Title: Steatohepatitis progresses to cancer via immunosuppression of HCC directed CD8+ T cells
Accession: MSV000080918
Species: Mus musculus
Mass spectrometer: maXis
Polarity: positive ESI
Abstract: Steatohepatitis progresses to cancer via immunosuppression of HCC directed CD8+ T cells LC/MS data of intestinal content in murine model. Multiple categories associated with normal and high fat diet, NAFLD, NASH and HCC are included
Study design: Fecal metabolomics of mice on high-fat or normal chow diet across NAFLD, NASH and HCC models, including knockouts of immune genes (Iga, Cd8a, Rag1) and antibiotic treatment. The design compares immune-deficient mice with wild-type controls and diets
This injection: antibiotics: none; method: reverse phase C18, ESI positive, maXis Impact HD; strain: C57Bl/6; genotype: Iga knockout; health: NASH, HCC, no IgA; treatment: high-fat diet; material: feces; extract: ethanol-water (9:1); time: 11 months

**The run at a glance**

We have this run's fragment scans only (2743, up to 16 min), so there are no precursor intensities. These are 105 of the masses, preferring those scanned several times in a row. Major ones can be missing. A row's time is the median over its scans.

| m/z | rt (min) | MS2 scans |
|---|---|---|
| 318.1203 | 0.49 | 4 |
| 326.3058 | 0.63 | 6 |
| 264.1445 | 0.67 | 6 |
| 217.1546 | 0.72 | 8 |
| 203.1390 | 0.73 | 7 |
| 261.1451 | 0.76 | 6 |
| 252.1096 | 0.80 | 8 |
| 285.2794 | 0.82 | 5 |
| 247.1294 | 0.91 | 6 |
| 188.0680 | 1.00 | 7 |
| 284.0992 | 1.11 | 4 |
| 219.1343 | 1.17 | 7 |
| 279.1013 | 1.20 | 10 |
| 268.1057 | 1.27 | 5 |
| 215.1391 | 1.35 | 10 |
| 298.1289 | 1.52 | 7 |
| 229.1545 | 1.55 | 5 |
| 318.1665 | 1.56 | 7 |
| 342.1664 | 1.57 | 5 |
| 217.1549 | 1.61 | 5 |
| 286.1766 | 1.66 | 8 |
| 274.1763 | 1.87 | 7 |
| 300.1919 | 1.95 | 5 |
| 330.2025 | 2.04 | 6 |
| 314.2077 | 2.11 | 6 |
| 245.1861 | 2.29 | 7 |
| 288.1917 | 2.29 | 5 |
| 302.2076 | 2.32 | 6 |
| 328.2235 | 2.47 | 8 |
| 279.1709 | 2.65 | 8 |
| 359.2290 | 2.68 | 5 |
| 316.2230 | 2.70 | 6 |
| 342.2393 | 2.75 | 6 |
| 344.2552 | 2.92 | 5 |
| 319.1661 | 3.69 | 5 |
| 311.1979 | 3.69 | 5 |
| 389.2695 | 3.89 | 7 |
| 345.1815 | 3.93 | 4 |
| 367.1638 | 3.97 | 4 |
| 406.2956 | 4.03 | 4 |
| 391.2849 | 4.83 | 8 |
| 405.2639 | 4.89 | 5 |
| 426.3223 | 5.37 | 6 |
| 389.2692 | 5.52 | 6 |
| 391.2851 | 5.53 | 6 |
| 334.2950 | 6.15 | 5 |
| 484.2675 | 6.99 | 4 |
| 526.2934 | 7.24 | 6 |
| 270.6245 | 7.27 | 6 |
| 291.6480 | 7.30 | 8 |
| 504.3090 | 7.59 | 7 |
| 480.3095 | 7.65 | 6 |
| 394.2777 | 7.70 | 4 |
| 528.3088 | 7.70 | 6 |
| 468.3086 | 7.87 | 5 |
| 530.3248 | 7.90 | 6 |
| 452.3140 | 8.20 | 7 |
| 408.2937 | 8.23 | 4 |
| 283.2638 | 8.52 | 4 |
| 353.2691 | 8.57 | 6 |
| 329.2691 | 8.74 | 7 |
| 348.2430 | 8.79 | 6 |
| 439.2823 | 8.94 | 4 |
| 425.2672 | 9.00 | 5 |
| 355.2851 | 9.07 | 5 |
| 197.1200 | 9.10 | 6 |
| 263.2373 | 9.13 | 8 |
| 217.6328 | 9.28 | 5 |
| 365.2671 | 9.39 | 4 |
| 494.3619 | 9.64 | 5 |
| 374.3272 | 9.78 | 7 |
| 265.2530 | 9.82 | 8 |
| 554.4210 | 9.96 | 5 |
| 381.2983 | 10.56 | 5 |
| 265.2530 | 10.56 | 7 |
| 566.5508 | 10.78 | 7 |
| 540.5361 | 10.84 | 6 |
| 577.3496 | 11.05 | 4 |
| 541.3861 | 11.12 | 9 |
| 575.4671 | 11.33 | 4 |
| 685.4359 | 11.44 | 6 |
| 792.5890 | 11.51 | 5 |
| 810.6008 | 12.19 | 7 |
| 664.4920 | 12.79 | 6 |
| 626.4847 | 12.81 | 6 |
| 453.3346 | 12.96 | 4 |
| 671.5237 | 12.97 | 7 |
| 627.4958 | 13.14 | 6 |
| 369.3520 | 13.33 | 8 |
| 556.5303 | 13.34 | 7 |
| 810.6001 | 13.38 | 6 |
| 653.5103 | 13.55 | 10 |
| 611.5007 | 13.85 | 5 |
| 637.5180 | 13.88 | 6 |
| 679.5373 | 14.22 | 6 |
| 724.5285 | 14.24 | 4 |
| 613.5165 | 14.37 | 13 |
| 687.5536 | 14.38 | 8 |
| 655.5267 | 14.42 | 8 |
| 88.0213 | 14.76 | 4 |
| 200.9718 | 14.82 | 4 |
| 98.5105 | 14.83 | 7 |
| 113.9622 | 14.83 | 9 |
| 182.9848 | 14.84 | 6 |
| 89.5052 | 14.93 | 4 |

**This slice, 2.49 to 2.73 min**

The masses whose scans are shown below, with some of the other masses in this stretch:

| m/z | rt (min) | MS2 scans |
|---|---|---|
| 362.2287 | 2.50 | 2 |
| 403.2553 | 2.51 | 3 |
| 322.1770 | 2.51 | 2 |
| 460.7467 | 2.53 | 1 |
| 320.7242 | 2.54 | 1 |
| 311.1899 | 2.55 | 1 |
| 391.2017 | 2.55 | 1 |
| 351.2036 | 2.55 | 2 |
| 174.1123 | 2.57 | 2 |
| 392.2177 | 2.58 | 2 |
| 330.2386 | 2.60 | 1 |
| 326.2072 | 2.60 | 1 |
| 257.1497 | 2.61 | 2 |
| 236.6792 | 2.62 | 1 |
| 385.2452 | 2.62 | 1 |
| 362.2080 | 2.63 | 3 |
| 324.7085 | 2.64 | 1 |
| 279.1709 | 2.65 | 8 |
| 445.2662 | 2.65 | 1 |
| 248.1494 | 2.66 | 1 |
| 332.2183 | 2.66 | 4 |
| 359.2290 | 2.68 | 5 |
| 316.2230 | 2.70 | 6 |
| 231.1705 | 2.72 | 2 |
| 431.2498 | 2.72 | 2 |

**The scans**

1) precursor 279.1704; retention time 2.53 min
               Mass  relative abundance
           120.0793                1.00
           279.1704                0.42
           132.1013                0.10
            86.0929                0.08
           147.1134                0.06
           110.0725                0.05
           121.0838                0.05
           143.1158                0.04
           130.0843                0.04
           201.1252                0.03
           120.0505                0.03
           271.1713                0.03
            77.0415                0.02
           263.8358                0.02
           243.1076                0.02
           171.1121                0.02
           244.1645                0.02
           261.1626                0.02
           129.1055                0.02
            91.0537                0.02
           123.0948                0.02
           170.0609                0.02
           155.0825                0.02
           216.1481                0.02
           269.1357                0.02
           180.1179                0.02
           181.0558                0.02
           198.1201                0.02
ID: Composition C15H23N2O3+; not identified further. This scan alone may not settle the call.

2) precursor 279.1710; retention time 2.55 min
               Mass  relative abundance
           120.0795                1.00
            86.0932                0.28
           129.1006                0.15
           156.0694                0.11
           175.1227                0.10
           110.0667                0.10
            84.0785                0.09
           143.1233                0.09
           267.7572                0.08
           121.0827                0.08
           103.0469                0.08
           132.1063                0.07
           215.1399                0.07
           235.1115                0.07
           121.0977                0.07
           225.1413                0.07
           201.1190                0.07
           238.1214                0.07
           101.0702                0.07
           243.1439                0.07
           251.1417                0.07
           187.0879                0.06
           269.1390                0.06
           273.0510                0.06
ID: C15H23N2O3+; most likely C15H22N2O3 as [M+H]+. No structure assigned. Class: Carboxylic acids and derivatives.
Peak assignments:
- 175.1227 = C11H15N2+
- 121.0977 = C4H13N2O2+
- 120.0795 = C8H10N+
- 101.0702 = C4H9N2O+

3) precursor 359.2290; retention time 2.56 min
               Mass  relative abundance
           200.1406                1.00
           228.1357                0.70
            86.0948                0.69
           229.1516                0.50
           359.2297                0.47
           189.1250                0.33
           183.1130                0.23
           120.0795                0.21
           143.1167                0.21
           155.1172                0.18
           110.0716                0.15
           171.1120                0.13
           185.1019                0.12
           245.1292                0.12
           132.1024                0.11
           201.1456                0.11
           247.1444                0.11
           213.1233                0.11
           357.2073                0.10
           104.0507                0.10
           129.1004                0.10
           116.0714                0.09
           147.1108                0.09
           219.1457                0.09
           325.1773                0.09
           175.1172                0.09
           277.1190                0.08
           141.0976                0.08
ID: C16H31N4O5+; most likely C16H30N4O5 as [M+H]+. No structure assigned.
Peak assignments:
- 359.2297 = precursor
- 247.1444 = C14H19N2O2+
- 213.1233 = C10H17N2O3+
- 189.1250 = C11H15N3+•
- 185.1019 = C7H13N4O2+
- 183.1130 = C9H15N2O2+
- 171.1120 = C8H15N2O2+
- 155.1172 = C8H15N2O+
- 143.1167 = C7H15N2O+
- 132.1024 = C6H14NO2+
- 120.0795 = C8H10N+
- 110.0716 = C5H8N3+

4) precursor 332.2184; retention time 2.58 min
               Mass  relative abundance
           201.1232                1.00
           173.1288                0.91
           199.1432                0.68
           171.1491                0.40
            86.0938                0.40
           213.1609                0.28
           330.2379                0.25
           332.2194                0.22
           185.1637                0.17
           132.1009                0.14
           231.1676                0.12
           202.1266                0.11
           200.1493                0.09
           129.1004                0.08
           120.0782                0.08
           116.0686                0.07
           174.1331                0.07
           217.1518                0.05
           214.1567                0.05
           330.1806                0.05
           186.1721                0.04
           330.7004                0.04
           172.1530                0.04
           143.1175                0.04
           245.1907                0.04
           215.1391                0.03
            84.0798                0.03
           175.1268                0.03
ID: C15H30N3O5+; most likely C15H29N3O5 as [M+H]+. No structure assigned.
Peak assignments:
- 332.2194 = precursor
- 201.1232 = C9H17N2O3+
- 199.1432 = C10H19N2O2+
- 185.1637 = C10H21N2O+
- 173.1288 = C8H17N2O2+
- 171.1491 = C9H19N2O+
- 143.1175 = C7H15N2O+
- 132.1009 = C6H14NO2+

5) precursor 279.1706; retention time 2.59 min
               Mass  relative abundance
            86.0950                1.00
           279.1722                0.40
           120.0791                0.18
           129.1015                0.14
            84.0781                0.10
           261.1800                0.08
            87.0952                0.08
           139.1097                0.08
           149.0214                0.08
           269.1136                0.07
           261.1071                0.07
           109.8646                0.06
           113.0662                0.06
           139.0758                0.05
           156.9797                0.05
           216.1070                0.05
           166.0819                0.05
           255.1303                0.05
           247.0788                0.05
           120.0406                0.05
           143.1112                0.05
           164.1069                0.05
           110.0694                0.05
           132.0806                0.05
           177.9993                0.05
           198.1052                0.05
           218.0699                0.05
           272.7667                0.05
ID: C15H23N2O3+; most likely C15H22N2O3 as [M+H]+. No structure assigned.

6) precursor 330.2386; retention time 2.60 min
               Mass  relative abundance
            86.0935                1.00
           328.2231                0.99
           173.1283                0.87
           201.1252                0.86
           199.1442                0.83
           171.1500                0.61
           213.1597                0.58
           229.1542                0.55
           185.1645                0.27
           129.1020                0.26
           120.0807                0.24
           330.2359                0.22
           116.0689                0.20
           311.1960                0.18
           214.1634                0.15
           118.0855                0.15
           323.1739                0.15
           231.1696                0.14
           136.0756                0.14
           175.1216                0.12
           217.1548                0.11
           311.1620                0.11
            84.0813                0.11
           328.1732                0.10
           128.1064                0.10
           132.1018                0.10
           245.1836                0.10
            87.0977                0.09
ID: C16H32N3O4+; most likely C16H31N3O4 as [M+H]+. No structure assigned.
Peak assignments:
- 330.2359 = precursor
- 231.1696 = C11H23N2O3+
- 229.1542 = C11H21N2O3+
- 217.1548 = C10H21N2O3+
- 213.1597 = C11H21N2O2+
- 199.1442 = C10H19N2O2+
- 185.1645 = C10H21N2O+
- 175.1216 = C11H15N2+
- 173.1283 = C8H17N2O2+
- 136.0756 = C8H10NO+
- 132.1018 = C6H14NO2+
- 129.1020 = C6H13N2O+
- 128.1064 = C7H14NO+
- 120.0807 = C8H10N+
- 118.0855 = C5H12NO2+
- 84.0813 = C5H10N+

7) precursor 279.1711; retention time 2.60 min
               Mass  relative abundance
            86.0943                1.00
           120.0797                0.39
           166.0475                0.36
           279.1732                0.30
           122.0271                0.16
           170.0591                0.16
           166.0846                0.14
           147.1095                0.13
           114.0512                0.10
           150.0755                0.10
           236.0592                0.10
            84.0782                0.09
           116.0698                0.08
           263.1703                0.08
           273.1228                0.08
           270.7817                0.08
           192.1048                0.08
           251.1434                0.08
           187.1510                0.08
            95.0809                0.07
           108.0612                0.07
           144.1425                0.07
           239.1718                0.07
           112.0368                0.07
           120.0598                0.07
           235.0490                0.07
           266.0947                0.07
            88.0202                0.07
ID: Ion formula probably C15H23N2O3+. Some main peaks are unassigned, so the spectrum may be mixed.

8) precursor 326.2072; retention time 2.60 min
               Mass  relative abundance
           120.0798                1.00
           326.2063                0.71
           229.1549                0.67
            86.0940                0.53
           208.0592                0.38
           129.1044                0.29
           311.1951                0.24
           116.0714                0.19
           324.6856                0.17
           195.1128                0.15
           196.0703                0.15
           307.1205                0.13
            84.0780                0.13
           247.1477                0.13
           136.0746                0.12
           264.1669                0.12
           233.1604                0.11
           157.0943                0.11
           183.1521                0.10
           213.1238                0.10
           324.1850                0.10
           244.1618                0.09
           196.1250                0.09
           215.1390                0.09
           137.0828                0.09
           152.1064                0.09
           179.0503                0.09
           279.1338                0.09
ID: Ion formula probably C16H28N3O4+.

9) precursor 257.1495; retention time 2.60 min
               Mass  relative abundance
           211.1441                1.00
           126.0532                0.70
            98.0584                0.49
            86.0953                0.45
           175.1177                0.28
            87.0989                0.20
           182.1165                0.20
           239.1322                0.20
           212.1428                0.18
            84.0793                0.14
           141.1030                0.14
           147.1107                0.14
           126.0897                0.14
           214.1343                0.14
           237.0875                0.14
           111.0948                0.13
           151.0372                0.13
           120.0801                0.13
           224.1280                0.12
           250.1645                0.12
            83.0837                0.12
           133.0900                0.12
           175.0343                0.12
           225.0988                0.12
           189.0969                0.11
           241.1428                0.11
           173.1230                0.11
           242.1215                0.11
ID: Composition C12H21N2O4+; not identified further.

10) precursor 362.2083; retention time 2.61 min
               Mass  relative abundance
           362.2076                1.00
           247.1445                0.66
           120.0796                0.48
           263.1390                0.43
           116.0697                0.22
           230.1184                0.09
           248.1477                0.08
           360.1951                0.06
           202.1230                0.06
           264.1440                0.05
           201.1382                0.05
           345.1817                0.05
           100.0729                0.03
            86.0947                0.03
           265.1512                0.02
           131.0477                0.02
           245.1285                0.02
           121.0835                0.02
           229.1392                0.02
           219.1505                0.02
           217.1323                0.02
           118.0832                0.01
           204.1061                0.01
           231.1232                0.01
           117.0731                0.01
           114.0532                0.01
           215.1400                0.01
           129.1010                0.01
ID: Tentatively Val-Phe-Pro, CC(C)C(N)C(=O)NC(Cc1ccccc1)C(=O)N1CCCC1C(=O)O or a related isomer (C19H27N3O4, [M+H]+). Class: Carboxylic acids and derivatives.
Peak assignments:
- 362.2076 = precursor
- 263.1390 = C14H19N2O3+
- 247.1445 = C14H19N2O2+
- 202.1230 = C13H16NO+
- 201.1382 = C13H17N2+
- 120.0796 = C8H10N+
- 116.0697 = C5H10NO2+

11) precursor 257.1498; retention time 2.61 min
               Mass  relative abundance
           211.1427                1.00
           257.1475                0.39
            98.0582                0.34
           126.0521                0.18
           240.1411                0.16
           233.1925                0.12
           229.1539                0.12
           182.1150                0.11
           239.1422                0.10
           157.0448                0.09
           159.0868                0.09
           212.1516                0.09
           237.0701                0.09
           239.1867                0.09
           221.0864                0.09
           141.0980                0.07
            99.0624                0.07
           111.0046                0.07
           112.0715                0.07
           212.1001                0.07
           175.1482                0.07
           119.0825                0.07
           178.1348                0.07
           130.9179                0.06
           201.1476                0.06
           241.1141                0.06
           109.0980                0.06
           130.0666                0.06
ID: C12H21N2O4+; most likely C12H20N2O4 as [M+H]+. No structure assigned. Class: Carboxylic acids and derivatives.
Candidates for C12H20N2O4 [M+H]+, with the chance of each:
- 2-amino-3-(4-hexyl-3-oxo-1,2-oxazol-5-yl)propanoic acid, CCCCCCc1c(CC(N)C(=O)O)o[nH]c1=O (0.19)
- none of these (0.81)
Peak assignments:
- 257.1475 = precursor
- 229.1539 = C11H21N2O3+
- 211.1427 = C11H19N2O2+
- 201.1476 = C11H21O3+

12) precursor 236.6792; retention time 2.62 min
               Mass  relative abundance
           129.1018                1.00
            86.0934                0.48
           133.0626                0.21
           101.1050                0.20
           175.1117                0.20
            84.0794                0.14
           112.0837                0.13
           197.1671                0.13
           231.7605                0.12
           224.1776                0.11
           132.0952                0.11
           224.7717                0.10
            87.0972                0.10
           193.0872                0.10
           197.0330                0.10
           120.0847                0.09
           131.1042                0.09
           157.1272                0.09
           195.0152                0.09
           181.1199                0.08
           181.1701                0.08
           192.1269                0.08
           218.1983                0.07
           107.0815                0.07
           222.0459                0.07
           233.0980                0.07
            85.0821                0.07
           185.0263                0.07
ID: No confident match or formula.

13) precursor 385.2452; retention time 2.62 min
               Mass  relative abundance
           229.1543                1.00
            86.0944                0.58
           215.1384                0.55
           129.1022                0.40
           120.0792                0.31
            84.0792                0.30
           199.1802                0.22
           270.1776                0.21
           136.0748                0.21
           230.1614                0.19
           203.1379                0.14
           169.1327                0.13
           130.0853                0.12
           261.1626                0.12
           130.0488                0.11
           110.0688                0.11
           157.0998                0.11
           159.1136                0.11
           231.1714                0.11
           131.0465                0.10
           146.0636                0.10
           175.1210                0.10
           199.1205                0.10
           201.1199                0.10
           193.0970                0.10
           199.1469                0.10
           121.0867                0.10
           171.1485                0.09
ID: C18H33N4O5+; most likely C18H32N4O5 as [M+H]+. No structure assigned.
Peak assignments:
- 231.1714 = C14H21N3+•
- 229.1543 = C11H21N2O3+
- 215.1384 = C10H19N2O3+
- 203.1379 = C9H19N2O3+
- 199.1802 = C11H23N2O+
- 199.1469 = C15H19+
- 193.0970 = C10H13N2O2+
- 171.1485 = C9H19N2O+
- 169.1327 = C9H17N2O+
- 157.0998 = C12H13+
- 136.0748 = C8H10NO+
- 131.0465 = C7H5N3+•
- 130.0853 = C6H12NO2+
- 130.0488 = C5H8NO3+
- 129.1022 = C6H13N2O+

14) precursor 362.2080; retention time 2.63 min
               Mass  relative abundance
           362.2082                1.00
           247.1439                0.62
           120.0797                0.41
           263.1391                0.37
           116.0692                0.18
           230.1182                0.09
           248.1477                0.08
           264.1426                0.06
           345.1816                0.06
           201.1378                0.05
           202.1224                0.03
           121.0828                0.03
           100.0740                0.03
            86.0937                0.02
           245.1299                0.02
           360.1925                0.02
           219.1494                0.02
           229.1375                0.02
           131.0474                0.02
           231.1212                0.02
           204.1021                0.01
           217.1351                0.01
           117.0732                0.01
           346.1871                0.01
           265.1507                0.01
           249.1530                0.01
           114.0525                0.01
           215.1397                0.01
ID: Tentatively Val-Phe-Pro, CC(C)C(N)C(=O)NC(Cc1ccccc1)C(=O)N1CCCC1C(=O)O or a related isomer (C19H27N3O4, [M+H]+). Class: Carboxylic acids and derivatives.
Peak assignments:
- 362.2082 = precursor
- 263.1391 = C14H19N2O3+
- 247.1439 = C14H19N2O2+
- 202.1224 = C13H16NO+
- 201.1378 = C13H17N2+
- 120.0797 = C8H10N+

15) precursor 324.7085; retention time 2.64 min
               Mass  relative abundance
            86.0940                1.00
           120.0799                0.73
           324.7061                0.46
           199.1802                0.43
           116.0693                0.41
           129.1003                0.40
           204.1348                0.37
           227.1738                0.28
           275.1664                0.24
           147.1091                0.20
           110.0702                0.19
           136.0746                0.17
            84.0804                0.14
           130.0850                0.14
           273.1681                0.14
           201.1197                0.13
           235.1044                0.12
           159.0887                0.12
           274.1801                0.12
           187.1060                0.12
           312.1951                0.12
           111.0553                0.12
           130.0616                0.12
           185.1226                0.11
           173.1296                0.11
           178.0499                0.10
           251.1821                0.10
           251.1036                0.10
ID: By mass alone: 120.0799 C8H10N+, 111.0553 C5H7N2O+, 84.0804 C5H10N+. Commonly read as 120.0799 (phenylalanine immonium), though other structures fit.

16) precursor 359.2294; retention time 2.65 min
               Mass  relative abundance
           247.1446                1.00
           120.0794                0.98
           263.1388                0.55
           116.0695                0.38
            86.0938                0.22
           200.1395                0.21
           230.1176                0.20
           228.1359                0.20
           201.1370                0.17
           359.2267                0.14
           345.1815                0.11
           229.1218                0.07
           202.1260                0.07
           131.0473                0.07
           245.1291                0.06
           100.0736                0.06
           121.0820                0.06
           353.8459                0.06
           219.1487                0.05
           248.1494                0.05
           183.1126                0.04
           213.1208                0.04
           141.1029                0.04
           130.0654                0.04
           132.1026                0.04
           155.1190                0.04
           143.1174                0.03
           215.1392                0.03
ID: Ion formula probably C16H31N4O5+.
Peak assignments:
- 359.2267 = precursor
- 263.1388 = C14H19N2O3+
- 247.1446 = C14H19N2O2+
- 230.1176 = C14H16NO2+
- 219.1487 = C13H19N2O+
- 200.1395 = C9H18N3O2+
- 116.0695 = C5H10NO2+

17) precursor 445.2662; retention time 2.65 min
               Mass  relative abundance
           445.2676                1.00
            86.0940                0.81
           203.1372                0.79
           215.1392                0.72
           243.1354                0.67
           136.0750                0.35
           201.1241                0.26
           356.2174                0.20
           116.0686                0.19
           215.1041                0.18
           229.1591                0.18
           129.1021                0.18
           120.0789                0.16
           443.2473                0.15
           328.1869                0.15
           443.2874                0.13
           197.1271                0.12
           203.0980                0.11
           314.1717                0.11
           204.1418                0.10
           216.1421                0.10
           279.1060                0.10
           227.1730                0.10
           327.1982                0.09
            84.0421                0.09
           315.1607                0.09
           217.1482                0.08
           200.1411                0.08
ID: By mass alone: 129.1021 C6H13N2O+.

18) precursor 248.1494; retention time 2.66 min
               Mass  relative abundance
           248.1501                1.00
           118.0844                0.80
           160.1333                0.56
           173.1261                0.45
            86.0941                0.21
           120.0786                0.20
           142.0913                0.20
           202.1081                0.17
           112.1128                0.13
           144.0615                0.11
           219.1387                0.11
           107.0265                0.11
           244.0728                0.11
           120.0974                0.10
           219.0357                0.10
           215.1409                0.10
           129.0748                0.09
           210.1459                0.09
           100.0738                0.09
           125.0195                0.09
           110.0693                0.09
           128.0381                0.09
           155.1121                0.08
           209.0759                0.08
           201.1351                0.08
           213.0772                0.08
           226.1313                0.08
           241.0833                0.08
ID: By mass alone: 160.1333 C8H18NO2+.

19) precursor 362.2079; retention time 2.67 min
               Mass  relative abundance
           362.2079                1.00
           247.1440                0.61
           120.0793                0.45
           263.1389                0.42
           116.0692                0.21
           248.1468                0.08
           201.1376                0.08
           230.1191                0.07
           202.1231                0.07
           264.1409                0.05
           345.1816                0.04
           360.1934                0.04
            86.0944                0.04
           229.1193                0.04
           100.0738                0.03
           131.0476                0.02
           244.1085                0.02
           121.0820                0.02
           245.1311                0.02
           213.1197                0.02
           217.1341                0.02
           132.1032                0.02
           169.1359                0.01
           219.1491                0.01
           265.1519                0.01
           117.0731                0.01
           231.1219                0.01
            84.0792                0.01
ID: C19H28N3O4+; most likely C19H27N3O4 as [M+H]+. No structure assigned. This scan alone may not settle the call.
Peak assignments:
- 362.2079 = precursor
- 263.1389 = C14H19N2O3+
- 247.1440 = C14H19N2O2+
- 201.1376 = C13H17N2+

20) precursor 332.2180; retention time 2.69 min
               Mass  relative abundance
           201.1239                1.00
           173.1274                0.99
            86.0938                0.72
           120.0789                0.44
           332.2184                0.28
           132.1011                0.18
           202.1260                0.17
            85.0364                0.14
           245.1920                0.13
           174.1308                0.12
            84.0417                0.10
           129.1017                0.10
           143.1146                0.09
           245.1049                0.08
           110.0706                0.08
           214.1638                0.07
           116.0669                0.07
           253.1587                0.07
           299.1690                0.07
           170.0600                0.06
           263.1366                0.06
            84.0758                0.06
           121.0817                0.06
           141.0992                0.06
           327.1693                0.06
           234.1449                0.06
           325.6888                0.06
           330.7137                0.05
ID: Composition C15H30N3O5+; not identified further. This scan alone may not settle the call.

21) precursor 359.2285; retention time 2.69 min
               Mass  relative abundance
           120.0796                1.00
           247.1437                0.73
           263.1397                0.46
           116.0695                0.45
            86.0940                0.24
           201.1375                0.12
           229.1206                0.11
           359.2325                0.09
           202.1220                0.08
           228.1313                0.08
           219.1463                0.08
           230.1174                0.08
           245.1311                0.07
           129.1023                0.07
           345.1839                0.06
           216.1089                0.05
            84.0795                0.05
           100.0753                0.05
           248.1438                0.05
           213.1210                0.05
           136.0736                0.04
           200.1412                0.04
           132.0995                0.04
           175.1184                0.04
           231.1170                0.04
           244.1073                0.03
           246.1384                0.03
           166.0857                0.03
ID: Ion formula probably C16H31N4O5+.
Peak assignments:
- 247.1437 = C14H19N2O2+
- 230.1174 = C14H16NO2+
- 202.1220 = C13H16NO+
- 201.1375 = C13H17N2+
- 129.1023 = C6H13N2O+
- 120.0796 = C8H10N+
- 116.0695 = C5H10NO2+
- 100.0753 = C5H10NO+

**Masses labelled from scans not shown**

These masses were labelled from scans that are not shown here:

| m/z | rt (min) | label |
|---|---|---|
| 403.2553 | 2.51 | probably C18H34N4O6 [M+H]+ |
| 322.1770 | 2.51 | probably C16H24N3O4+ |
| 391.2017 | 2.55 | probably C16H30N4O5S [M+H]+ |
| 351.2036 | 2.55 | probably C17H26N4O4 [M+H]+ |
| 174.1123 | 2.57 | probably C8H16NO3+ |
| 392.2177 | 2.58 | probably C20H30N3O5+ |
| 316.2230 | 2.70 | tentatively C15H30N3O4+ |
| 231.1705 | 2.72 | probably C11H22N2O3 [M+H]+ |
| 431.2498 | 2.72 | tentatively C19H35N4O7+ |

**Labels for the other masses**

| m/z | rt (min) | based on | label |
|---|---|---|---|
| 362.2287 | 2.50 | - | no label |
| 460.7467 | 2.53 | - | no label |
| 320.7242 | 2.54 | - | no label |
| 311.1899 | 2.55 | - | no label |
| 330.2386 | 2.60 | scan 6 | probably C16H31N3O4 [M+H]+ |
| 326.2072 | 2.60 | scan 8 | tentatively C16H28N3O4+ |
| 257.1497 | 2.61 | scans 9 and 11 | probably C12H20N2O4 [M+H]+ |
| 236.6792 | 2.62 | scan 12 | no label |
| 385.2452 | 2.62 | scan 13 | probably C18H32N4O5 [M+H]+ |
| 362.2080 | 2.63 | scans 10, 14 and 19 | tentatively Val-Phe-Pro or an isomer, C19H27N3O4 [M+H]+ |
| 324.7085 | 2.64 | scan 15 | no label |
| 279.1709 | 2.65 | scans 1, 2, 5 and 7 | probably C15H22N2O3 [M+H]+ |
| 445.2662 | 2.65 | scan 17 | no label |
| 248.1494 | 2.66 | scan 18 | no label |
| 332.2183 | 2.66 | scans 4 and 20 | probably C15H29N3O5 [M+H]+ |
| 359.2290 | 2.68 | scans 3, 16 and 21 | probably C16H30N4O5 [M+H]+ |